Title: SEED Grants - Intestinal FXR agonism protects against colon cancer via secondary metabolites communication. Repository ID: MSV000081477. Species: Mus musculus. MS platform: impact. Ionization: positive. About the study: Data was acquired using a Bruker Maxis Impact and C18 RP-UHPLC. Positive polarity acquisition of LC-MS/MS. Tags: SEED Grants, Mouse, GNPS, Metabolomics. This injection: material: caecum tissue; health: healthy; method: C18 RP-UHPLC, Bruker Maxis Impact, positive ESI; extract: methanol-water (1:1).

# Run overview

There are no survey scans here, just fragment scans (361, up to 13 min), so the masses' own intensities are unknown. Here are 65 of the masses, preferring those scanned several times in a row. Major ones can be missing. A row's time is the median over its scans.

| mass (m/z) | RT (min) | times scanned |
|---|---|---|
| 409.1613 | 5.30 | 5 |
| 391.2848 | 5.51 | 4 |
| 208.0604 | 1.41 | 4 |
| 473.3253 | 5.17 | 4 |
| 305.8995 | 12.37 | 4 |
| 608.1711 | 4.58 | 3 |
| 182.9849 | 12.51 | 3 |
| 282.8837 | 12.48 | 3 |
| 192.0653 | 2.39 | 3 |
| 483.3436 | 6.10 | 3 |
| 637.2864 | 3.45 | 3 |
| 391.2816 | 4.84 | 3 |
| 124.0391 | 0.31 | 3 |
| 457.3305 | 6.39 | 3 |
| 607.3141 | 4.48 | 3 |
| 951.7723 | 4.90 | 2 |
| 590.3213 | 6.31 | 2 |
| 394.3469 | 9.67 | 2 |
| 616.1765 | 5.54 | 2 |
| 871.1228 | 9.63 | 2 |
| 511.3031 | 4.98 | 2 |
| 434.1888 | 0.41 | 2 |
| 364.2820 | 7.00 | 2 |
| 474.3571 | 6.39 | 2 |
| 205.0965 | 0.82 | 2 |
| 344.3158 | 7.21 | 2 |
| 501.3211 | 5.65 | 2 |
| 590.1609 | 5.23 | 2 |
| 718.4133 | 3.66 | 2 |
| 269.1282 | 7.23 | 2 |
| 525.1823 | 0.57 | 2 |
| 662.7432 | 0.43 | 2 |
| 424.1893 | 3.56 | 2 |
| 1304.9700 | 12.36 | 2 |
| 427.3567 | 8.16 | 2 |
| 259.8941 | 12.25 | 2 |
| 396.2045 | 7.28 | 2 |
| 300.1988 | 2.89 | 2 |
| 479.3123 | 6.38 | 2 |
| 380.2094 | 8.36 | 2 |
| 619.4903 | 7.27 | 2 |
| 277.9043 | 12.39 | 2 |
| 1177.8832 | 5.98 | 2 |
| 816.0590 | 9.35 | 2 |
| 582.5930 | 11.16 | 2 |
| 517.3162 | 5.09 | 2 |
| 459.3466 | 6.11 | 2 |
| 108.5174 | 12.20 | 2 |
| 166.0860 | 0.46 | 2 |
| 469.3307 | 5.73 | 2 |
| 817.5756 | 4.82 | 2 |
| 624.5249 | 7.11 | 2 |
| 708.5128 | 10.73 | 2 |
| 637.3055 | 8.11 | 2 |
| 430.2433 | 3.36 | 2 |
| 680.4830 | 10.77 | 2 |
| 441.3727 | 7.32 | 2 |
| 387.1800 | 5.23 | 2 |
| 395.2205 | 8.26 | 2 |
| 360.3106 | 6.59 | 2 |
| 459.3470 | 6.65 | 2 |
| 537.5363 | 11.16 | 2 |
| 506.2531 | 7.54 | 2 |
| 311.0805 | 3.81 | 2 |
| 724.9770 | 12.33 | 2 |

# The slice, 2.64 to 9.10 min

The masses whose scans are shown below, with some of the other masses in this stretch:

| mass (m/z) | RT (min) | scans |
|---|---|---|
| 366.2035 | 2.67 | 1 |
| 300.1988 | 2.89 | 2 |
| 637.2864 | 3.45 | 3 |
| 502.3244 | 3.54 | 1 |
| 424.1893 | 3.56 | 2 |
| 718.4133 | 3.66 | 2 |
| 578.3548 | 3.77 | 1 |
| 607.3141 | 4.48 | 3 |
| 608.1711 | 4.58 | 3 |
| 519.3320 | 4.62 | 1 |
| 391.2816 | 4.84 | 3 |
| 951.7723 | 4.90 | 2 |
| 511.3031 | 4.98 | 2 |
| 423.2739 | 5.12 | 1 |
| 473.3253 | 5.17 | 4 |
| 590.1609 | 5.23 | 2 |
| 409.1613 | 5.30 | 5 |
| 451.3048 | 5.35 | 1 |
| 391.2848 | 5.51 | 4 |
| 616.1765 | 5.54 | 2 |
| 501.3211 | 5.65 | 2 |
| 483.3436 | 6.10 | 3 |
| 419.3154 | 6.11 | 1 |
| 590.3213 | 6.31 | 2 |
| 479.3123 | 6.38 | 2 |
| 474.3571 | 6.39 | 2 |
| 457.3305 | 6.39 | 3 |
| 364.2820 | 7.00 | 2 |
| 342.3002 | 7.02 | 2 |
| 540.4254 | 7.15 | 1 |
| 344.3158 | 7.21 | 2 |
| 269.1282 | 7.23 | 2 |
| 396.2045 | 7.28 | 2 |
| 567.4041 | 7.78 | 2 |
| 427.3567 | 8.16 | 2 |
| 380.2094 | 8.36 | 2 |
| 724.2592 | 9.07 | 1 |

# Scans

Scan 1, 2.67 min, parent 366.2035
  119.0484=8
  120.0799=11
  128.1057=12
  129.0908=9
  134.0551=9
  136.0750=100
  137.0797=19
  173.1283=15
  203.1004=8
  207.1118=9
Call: Ion formula probably C18H28N3O5+. This scan alone may not settle the call. Estimated probability 0.73.
Peaks: 207.1118: C11H15N2O2+ (C7H13NO3 lost); 173.1283: C8H17N2O2+ (C10H11NO3 lost); 136.0750: C8H10NO+; 134.0551: C3H8N3O3+; 129.0908: C7H13O2+; 128.1057: C7H14NO+; 120.0799: C8H10N+; 119.0484: C8H7O+

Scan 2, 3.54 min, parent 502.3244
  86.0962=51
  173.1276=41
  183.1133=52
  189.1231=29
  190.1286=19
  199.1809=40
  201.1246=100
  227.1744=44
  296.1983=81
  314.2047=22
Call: Ion formula probably C23H44N5O7+. Estimated probability 0.56.
Ranked candidates for C23H43N5O7 [M+H]+: CCC(C)C(NC(=O)C(CC(C)C)NC(=O)C(N)CO)C(=O)NCC(=O)NC(CC(C)C)C(=O)O: 0.06; CC(C)CC(NC(=O)C(CC(C)C)NC(=O)C(NC(=O)C(N)C(C)O)C(C)C)C(=O)NCC(=O)O (in silico): 0.06; something else: 0.88
Peaks: 227.1744: C12H23N2O2+; 201.1246: C12H15N3+•; 199.1809: C11H23N2O+; 190.1286: C6H16N5O2+; 189.1231: C8H17N2O3+; 183.1133: C9H15N2O2+; 173.1276: C8H17N2O2+; 86.0962: C5H12N+

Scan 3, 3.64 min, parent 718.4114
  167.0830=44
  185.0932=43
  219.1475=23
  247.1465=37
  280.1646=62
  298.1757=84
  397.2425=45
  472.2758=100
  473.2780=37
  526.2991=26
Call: Likely formula C35H55N7O9 ([M+H]+, ion C35H56N7O9+). Estimated probability 0.93. Class: Polypeptides.
Ranked candidates for C35H55N7O9 [M+H]+: CC(C)CC(NC(=O)C(CO)NC(=O)C1CCCN1C(=O)C(Cc1ccccc1)NC(=O)C(N)C(C)C)C(=O)NC(C(=O)NCC(=O)O)C(C)C (in silico): 0.14; something else: 0.86
Peaks: 472.2758: C21H38N5O7+; 280.1646: C14H22N3O3+; 247.1465: C19H19+; 185.0932: C11H11N3+•

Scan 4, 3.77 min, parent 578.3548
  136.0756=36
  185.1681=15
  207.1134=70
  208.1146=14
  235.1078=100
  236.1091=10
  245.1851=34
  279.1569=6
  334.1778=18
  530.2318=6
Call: Likely formula C29H47N5O7 ([M+H]+, ion C29H48N5O7+). Estimated probability 0.92.
Peaks: 245.1851: C12H25N2O3+; 235.1078: C12H15N2O3+; 207.1134: C11H15N2O2+; 136.0756: C8H10NO+

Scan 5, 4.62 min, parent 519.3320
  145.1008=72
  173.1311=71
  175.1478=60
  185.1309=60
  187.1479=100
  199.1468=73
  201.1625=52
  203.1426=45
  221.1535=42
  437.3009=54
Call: Likely formula C30H46O7 ([M+H]+, ion C30H47O7+). Estimated probability 0.96. Class: Prenol lipids.
Peaks: 437.3009: C29H41O3+; 221.1535: C14H21O2+; 203.1426: C14H19O+; 201.1625: C15H21+; 199.1468: C15H19+; 187.1479: C14H19+; 185.1309: C14H17+; 175.1478: C13H19+; 173.1311: C13H17+; 145.1008: C11H13+

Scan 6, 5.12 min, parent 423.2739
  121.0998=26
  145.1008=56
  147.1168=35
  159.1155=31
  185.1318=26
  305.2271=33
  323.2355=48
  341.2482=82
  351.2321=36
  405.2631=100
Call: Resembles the [M+H]+ spectrum of 12-Ketolithocholic acid (CC(CCC(=O)O)C1CCC2C3CCC4CC(O)CCC4(C)C3CC(=O)C12C, m/z 391.2843); the precursor differs by +O2. (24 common, 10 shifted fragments) Likely C24H38O6, observed as [M+H]+. The link is tentative.
Peaks: 405.2631: C24H37O5+ (H2O lost); 351.2321: C24H31O2+; 341.2482: C23H33O2+; 185.1318: C14H17+; 159.1155: C12H15+; 147.1168: C11H15+; 145.1008: C11H13+; 121.0998: C9H13+

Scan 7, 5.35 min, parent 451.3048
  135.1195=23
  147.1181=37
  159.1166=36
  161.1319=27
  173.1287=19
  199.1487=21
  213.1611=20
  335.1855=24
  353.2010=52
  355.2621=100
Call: Likely formula C26H42O6 ([M+H]+, ion C26H43O6+). Estimated probability 0.95. Class: Steroids and steroid derivatives.
Ranked candidates for C26H42O6 [M+H]+: CC(=O)OC1CCC2(C)C(C1)C(O)C(O)C1C3CCC(C(C)CCC(=O)O)C3(C)CCC12 (in silico): 0.07; CC(=O)OC1(O)CCC2(C)C(CC(O)C3C2CCC2(C)C(C(C)CCC(=O)O)CCC32)C1: 0.05; something else: 0.88
Peaks: 355.2621: C24H35O2+; 335.1855: C19H27O5+ (C7H16O lost); 199.1487: C15H19+; 161.1319: C12H17+; 159.1166: C12H15+

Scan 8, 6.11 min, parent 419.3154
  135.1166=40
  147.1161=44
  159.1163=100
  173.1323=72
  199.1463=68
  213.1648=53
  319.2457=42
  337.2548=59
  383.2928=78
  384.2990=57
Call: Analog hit: Muricholic acid | CC(CCC(=O)O)C1CCC2C3C(O)C(O)C4CC(O)CCC4(C)C3CCC12C | [M+H-H2O]+ | delta +28.0313 | +C2H4. 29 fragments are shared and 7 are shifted. Ion formula C26H43O4+. The formula is firmer than the structure.
Peaks: 384.2990: C26H40O2+•; 383.2928: C26H39O2+ (2 H2O lost); 213.1648: C16H21+; 199.1463: C15H19+; 173.1323: C13H17+; 159.1163: C12H15+; 147.1161: C11H15+; 135.1166: C10H15+

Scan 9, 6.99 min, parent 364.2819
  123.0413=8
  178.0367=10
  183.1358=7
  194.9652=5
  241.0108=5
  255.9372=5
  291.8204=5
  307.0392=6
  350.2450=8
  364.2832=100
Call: Ion formula C20H39NNaO3+; adduct and structure open. This ion alone may not settle the call.

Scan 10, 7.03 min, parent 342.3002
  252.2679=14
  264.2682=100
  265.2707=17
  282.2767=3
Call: Likely the lipid Cer 20:1;O2 (C20H39NO3, [M+H]+). Estimated probability 0.79.
Peaks: 264.2682: C18H34N+ (C2H6O3 lost); 252.2679: C17H34N+ (C3H6O3 lost)

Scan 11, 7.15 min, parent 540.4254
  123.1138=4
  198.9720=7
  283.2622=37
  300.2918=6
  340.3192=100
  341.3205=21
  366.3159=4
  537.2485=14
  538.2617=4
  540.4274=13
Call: Ion formula C31H58NO6+; adduct and structure open. Estimated probability 0.93.
Peaks: 540.4274: C31H58NO6+ (precursor); 340.3192: C21H42NO2+; 283.2622: C18H35O2+

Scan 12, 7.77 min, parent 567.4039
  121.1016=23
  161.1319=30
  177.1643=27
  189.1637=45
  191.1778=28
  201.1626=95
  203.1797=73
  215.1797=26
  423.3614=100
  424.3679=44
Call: Ion formula C36H55O5+; adduct and structure open. Estimated probability 1.00. Class: Prenol lipids.
Peaks: 424.3679: C30H48O+•; 423.3614: C30H47O+ (C6H8O4 lost); 215.1797: C16H23+; 203.1797: C15H23+; 201.1626: C15H21+; 191.1778: C14H23+; 189.1637: C14H21+; 177.1643: C13H21+; 161.1319: C12H17+; 121.1016: C9H13+

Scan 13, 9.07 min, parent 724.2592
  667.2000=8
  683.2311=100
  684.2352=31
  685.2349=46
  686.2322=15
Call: Ranked ion formulas (unconfirmed): C28H47NNaO19+, score 0.09. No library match.

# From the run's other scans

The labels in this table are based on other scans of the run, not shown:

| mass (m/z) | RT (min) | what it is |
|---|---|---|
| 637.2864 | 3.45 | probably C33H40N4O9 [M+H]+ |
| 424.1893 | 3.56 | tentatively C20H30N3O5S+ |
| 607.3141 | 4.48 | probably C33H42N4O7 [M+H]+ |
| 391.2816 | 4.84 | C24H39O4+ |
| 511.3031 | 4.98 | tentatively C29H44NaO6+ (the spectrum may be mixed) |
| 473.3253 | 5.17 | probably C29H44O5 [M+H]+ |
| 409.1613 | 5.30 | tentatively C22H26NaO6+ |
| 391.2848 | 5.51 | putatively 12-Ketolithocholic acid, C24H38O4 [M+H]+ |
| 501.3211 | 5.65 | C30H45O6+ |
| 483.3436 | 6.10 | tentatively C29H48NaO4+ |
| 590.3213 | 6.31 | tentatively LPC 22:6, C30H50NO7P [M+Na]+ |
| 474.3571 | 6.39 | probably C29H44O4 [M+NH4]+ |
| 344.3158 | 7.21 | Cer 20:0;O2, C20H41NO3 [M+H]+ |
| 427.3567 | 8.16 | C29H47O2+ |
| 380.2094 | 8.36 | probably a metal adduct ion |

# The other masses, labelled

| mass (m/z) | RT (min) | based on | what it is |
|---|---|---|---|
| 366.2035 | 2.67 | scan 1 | tentatively C18H28N3O5+ |
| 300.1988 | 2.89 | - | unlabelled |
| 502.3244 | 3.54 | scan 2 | tentatively C23H44N5O7+ |
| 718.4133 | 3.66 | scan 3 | probably C35H55N7O9 [M+H]+ |
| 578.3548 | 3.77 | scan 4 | probably C29H47N5O7 [M+H]+ |
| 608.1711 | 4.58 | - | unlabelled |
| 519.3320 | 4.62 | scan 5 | probably C30H46O7 [M+H]+ |
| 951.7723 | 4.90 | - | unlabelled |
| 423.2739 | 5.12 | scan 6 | probably C24H38O6 [M+H]+ |
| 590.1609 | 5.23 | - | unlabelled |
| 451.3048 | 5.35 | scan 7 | probably C26H42O6 [M+H]+ |
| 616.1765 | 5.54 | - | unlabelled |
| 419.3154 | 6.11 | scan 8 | C26H43O4+ |
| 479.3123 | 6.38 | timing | probably [M+Na]+ of the molecule that gives 474.3571 (C29H44O4) |
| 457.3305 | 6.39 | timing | probably [M+H]+ of the molecule that gives 474.3571 (C29H44O4) |
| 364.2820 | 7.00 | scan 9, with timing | probably [M+Na]+ of the molecule that gives 342.3002 (likely Cer 20:1;O2) |
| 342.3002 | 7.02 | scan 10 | likely Cer 20:1;O2, C20H39NO3 [M+H]+ |
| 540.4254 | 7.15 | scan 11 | C31H58NO6+ |
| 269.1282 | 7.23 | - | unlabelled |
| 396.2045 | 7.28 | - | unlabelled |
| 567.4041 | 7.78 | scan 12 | C36H55O5+ |
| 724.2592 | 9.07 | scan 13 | unlabelled |

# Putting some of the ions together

- At 6.39 min, 3 masses probably come from one molecule, C29H44O4: 474.3571 [M+NH4]+, 457.3305 [M+H]+ and 479.3123 [M+Na]+.
- At 7.02 min, 2 masses probably come from one molecule, likely Cer 20:1;O2 (C20H39NO3): 342.3002 [M+H]+ and 364.2820 [M+Na]+.